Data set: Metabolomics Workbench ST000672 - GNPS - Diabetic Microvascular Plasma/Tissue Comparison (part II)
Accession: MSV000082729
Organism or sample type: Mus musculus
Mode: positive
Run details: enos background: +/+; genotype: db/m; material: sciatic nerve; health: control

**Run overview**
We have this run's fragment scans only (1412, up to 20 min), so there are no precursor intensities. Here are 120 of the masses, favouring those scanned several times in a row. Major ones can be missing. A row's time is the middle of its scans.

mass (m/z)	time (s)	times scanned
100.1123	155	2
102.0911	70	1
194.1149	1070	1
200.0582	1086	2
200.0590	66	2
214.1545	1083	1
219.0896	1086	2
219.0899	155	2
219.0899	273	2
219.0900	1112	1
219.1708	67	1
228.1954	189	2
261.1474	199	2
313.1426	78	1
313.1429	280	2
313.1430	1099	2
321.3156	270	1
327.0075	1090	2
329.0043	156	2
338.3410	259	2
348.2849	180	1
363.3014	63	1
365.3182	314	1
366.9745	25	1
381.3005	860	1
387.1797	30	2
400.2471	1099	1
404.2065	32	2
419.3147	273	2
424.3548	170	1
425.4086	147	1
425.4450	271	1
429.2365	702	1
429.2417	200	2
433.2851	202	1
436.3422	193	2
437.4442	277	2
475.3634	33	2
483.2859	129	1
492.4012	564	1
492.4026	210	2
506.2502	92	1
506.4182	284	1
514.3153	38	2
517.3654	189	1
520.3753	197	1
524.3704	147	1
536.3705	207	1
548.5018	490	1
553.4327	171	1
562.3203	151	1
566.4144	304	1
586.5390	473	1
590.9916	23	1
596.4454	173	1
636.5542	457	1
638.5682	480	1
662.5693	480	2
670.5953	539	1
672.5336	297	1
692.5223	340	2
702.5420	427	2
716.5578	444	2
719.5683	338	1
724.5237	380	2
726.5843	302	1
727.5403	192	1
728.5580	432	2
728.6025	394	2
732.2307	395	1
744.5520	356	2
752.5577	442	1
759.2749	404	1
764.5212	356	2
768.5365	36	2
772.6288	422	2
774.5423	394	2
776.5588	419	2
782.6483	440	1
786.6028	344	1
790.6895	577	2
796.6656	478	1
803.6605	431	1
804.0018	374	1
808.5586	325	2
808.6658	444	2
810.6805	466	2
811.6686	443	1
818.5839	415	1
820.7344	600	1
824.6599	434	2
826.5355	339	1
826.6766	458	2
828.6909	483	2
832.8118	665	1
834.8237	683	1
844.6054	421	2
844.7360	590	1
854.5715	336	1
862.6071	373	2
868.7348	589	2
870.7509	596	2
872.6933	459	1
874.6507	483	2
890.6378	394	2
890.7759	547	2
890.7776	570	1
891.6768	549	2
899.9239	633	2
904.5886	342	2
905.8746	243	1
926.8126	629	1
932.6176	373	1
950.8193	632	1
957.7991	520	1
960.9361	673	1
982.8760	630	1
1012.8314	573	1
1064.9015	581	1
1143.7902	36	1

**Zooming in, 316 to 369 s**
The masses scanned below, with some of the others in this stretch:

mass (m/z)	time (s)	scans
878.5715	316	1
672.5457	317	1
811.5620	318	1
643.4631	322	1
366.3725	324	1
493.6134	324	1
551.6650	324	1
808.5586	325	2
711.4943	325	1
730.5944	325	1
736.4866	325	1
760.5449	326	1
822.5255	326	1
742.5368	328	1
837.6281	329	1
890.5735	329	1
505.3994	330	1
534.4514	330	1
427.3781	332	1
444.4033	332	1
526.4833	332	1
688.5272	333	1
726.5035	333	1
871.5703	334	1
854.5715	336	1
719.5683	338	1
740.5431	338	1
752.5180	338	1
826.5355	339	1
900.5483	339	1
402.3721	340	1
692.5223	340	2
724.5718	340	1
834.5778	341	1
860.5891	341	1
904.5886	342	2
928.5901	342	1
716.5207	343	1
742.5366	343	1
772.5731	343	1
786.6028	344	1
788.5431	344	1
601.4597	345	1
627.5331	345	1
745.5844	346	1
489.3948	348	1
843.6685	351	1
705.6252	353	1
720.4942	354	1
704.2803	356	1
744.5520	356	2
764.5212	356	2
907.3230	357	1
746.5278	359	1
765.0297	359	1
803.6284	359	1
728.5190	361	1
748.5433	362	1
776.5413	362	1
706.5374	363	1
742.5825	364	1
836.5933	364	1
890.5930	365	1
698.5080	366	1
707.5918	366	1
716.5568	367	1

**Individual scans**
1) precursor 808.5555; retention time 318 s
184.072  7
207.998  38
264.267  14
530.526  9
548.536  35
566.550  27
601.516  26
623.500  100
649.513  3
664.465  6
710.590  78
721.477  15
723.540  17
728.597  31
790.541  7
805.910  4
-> Ion C42H82NO11S+, likely [M+H]+ of C42H81NO11S; structure open. Class: Sphingolipids.
Peak formulas, by exact mass: m/z 530.526 C36H68NO+; m/z 566.550 C36H72NO3+; m/z 601.516 C39H69O4+; m/z 623.500 C41H67O4+; m/z 664.465 C34H66NO11+; m/z 710.590 C42H80NO7+ loss of H2O4S
Candidates for C42H81NO11S [M+H]+, with the chance of each: CCCCCCCCCCCCCC=CC(O)C(COC1OC(CO)C(OS(=O)(=O)O)C(O)C1O)NC(=O)CCCCCCCCCCCCCCCCC (23%); CCCCCC=CC(O)C(COC1OC(CO)C(O)C(OSOOO)C1O)NC(=O)CCCCCCCCCCCCCCCCCCCCCCCCC (4%); none of these (73%)

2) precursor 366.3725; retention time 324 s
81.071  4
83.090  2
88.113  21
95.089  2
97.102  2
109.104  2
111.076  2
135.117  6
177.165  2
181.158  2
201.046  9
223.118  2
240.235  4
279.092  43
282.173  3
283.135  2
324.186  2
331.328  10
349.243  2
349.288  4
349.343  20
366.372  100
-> By mass alone: 135.117 C10H15+, 88.113 C5H14N+, 81.071 C6H9+.

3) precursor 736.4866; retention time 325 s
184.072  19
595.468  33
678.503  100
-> Ion formula probably C41H71NO8P+.

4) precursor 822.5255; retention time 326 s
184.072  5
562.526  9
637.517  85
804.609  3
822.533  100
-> Level 3: PS 39:6 | C45H76NO10P | [M+H]+.

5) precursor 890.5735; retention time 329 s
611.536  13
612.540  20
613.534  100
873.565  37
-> Ion formula probably C46H85NO13P+. Another ion of the same compound would help confirm this.

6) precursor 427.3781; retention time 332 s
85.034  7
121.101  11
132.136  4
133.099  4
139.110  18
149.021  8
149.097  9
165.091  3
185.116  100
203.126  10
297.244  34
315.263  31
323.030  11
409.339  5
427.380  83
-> Ion C26H51O4+, likely [M+H]+ of C26H50O4; structure open. Class: Fatty Acyls. A better scan would help confirm this.
Peak formulas, by exact mass: m/z 121.101 C9H13+; m/z 149.097 C10H13O+; m/z 185.116 C10H17O3+; m/z 297.244 C18H33O3+; m/z 427.380 C26H51O4+ precursor
Candidates for C26H50O4 [M+H]+, with the chance of each: bis (2ethylhexyl) sebacate, CCCCC(CC)COC(=O)CCCCCCCCC(=O)OCC(CC)CCCC (6%); Dioctyl sebacate, CCCCCCCCOC(=O)CCCCCCCCC(=O)OCCCCCCCC (5%); none of these (89%)

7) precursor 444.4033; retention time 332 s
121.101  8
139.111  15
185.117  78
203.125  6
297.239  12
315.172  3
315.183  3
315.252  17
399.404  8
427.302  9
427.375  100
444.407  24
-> Elutes with scan 6, and together they fit one molecule, C26H50O4, as [M+H]+ there and [M+NH4]+ here. That would make the ion C26H54NO4+.

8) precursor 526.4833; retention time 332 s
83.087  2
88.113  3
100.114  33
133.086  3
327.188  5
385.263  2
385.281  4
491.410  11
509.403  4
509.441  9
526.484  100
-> Ion formula probably C32H64NO4+. A better scan would help confirm this.

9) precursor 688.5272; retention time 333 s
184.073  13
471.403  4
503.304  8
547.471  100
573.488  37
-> Ranked ion formulas (unconfirmed): C38H75NO7P+ 0.77; C45H70NO4+ 0.18. The first would be C38H74NO7P as [M+H]+. If C38H75NO7P+: assigned ions: 573.488 C37H65O4+, 547.471 C35H63O4+, 184.073 C5H15NO4P+.

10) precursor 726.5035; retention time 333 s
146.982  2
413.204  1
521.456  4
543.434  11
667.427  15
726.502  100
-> [M+Na]+ of PC 30:1, C38H74NO8P.
Peak formulas, by exact mass: m/z 146.982 C2H5NaO4P+; m/z 667.427 C35H65NaO8P+ loss of C3H9N; m/z 726.502 C38H74NNaO8P+ precursor

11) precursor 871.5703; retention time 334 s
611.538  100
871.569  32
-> Ion C47H84O12P+, likely [M+H]+ of C47H83O12P; structure open.
Peak formulas, by exact mass: m/z 611.538 C41H71O3+; m/z 871.569 C47H84O12P+ precursor

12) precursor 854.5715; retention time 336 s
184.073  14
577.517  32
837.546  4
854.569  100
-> Level 4: C43H85NO13P+.
Peak formulas, by exact mass: m/z 184.073 C5H15NO4P+; m/z 577.517 C37H69O4+; m/z 837.546 C43H82O13P+ loss of NH3; m/z 854.569 C43H85NO13P+ precursor

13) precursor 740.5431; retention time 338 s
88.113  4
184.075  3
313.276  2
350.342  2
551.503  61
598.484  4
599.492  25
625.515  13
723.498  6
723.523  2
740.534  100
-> Level 3: PG 32:0 | C38H75O10P | [M+NH4]+. Sum composition; the individual chains are not resolved.
Peak formulas, by exact mass: m/z 88.113 C5H14N+; m/z 313.276 C19H37O3+; m/z 551.503 C35H67O4+; m/z 598.484 C31H69NO7P+; m/z 599.492 C35H67O7+; m/z 625.515 C34H74O7P+

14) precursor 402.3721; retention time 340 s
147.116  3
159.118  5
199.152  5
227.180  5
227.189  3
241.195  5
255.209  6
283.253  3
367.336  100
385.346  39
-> Composition C27H48NO+; not identified further. Class: Steroids and steroid derivatives.
Peak formulas, by exact mass: m/z 159.118 C12H15+; m/z 367.336 C27H43+ loss of H2O + NH3; m/z 385.346 C27H45O+ loss of NH3

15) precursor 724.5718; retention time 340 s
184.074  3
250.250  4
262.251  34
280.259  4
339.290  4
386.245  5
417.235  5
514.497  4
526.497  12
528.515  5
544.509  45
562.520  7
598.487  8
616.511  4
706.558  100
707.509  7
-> Ion C42H78NO8+, likely [M+H]+ of C42H77NO8; structure open.
Peak formulas, by exact mass: m/z 262.251 C18H32N+; m/z 514.497 C35H64NO+; m/z 526.497 C36H64NO+; m/z 528.515 C36H66NO+; m/z 544.509 C36H66NO2+; m/z 562.520 C36H68NO3+; m/z 616.511 C35H70NO7+; m/z 706.558 C42H76NO7+ loss of H2O

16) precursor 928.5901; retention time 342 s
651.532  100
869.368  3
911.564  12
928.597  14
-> [M+NH4]+ of PI 40:6, C49H83O13P (rule-based lipid annotation).
Peak formulas, by exact mass: m/z 911.564 C49H84O13P+ loss of NH3; m/z 928.597 C49H87NO13P+ precursor

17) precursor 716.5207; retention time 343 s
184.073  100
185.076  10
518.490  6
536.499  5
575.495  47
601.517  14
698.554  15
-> Composition C39H75NO8P+; not identified further.
Peak formulas, by exact mass: m/z 184.073 C5H15NO4P+; m/z 518.490 C34H64NO2+

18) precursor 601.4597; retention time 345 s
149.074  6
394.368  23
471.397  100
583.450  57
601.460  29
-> Ion C33H65N2O5S+, likely [M+H]+ of C33H64N2O5S; structure open. Class: Fatty Acyls.
Peak formulas, by exact mass: m/z 149.074 C5H13N2OS+; m/z 394.368 C25H48NO2+; m/z 583.450 C33H63N2O4S+ loss of H2O; m/z 601.460 C33H65N2O5S+ precursor
Candidates for C33H64N2O5S [M+H]+, with the chance of each: CCCCCCCCCCCCCCCCCCCCCC(=O)SCCNC(=O)CCNC(=O)C(O)C(C)(C)CO (in silico) (19%); none of these (81%)

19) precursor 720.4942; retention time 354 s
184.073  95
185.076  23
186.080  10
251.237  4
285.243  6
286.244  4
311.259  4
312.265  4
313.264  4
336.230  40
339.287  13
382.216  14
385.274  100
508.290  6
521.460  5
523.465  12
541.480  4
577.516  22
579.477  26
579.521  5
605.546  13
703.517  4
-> Composition C41H71NO7P+; not identified further.
Peak formulas, by exact mass: m/z 184.073 C5H15NO4P+; m/z 251.237 C17H31O+; m/z 285.243 C17H33O3+; m/z 311.259 C19H35O3+; m/z 336.230 C16H35NO4P+; m/z 577.516 C37H69O4+; m/z 579.477 C39H63O3+

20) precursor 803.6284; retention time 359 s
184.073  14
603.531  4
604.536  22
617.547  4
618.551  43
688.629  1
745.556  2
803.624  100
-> Ion formula probably C44H88N2O8P+. A better scan would help confirm this.
Peak formulas, by exact mass: m/z 184.073 C5H15NO4P+; m/z 803.624 C44H88N2O8P+ precursor

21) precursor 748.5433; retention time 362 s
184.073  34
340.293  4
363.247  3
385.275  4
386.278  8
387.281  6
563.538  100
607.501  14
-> Ion C40H79NO9P+, likely [M+H]+ of C40H78NO9P; structure open.
Peak formulas, by exact mass: m/z 184.073 C5H15NO4P+; m/z 563.538 C37H71O3+

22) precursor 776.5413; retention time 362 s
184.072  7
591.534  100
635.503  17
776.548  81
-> Composition C41H79NO10P+; not identified further.
Peak formulas, by exact mass: m/z 184.072 C5H15NO4P+; m/z 591.534 C38H71O4+; m/z 635.503 C35H72O7P+; m/z 776.548 C41H79NO10P+ precursor

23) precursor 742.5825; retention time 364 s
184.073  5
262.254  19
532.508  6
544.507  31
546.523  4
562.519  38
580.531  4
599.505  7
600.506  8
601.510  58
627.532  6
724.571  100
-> Ion C42H80NO9+, likely [M+H]+ of C42H79NO9; structure open. Class: Sphingolipids.
Peak formulas, by exact mass: m/z 262.254 C18H32N+; m/z 532.508 C35H66NO2+; m/z 544.507 C36H66NO2+; m/z 546.523 C36H68NO2+; m/z 562.519 C36H68NO3+; m/z 599.505 C39H67O4+; m/z 627.532 C41H71O4+; m/z 724.571 C42H78NO8+ loss of H2O

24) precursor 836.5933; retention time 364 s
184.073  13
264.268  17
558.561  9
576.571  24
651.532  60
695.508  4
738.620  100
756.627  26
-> [M+H]+ of SHexCer 38:1;O2, C44H85NO11S.
Peak formulas, by exact mass: m/z 264.268 C18H34N+; m/z 558.561 C38H72NO+; m/z 576.571 C38H74NO2+; m/z 651.532 C43H71O4+; m/z 695.508 C37H75O9S+; m/z 738.620 C44H84NO7+ loss of H2O4S

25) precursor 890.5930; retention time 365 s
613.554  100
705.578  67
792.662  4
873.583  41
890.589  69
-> phosphatidylserine; PS 44:7; C50H84NO10P; [M+H]+.
Peak formulas, by exact mass: m/z 613.554 C41H73O3+; m/z 873.583 C50H84NO9P+•; m/z 890.589 C50H85NO10P+ precursor

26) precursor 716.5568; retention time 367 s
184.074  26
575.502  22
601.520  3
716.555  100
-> [M+H]+ of PC O-32:2, C40H78NO7P (rule-based lipid annotation).
Peak formulas, by exact mass: m/z 184.074 C5H15NO4P+; m/z 575.502 C37H67O4+; m/z 601.520 C39H69O4+; m/z 716.555 C40H79NO7P+ precursor

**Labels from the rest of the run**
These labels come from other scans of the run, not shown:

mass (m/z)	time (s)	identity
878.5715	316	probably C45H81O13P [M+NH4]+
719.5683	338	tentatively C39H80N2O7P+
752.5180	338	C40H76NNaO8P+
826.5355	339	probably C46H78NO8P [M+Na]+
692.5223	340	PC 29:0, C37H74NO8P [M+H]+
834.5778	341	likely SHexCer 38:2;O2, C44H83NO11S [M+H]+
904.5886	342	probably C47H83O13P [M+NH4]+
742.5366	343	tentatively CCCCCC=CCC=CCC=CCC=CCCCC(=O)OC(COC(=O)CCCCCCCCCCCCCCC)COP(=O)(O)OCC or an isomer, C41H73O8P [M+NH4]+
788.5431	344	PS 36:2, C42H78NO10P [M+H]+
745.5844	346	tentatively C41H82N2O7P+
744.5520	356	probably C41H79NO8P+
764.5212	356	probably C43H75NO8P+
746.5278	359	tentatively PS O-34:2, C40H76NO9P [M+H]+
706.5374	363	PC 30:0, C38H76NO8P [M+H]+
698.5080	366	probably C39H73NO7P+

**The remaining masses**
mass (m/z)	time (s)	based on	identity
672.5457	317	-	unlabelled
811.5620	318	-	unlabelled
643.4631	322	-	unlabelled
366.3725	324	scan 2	unlabelled
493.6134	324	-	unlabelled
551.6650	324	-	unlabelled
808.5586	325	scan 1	probably C42H81NO11S [M+H]+
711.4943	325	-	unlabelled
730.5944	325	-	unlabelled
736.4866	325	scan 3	tentatively C41H71NO8P+
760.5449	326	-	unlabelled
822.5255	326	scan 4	PS 39:6, C45H76NO10P [M+H]+
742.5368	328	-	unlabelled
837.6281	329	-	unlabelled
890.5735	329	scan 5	tentatively C46H85NO13P+
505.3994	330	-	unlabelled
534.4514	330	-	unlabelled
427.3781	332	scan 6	probably C26H50O4 [M+H]+
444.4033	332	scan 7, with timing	probably [M+NH4]+ of the molecule that gives 427.3781 (C26H50O4)
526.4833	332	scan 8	tentatively C32H64NO4+
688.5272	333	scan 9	unlabelled
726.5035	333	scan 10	PC 30:1, C38H74NO8P [M+Na]+
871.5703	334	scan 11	probably C47H83O12P [M+H]+
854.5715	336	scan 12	C43H85NO13P+
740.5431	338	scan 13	PG 32:0 or its isomer BMP, C38H75O10P [M+NH4]+
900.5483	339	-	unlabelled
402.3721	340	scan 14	C27H48NO+
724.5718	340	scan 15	probably C42H77NO8 [M+H]+
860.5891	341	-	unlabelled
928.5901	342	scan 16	PI 40:6, C49H83O13P [M+NH4]+
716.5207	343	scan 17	C39H75NO8P+
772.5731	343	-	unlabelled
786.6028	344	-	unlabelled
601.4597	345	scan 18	probably C33H64N2O5S [M+H]+
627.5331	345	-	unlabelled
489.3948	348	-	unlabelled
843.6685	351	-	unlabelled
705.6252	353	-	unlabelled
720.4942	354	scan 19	C41H71NO7P+
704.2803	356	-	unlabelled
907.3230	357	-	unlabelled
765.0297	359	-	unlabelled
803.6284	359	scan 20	tentatively C44H88N2O8P+
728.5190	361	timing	probably [M+Na]+ of the molecule that gives 706.5374 (PC 30:0)
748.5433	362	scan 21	probably C40H78NO9P [M+H]+
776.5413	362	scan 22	C41H79NO10P+
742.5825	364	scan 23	probably C42H79NO9 [M+H]+
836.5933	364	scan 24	SHexCer 38:1;O2, C44H85NO11S [M+H]+
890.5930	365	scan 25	PS 44:7, C50H84NO10P [M+H]+
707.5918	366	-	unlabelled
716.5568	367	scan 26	PC O-32:2, C40H78NO7P [M+H]+

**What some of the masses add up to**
- At 332 s, 2 masses probably come from one molecule, C26H50O4: 427.3781 [M+H]+ and 444.4033 [M+NH4]+.
- At 363 s, 2 masses probably come from one molecule, PC 30:0 (C38H76NO8P): 706.5374 [M+H]+ and 728.5190 [M+Na]+.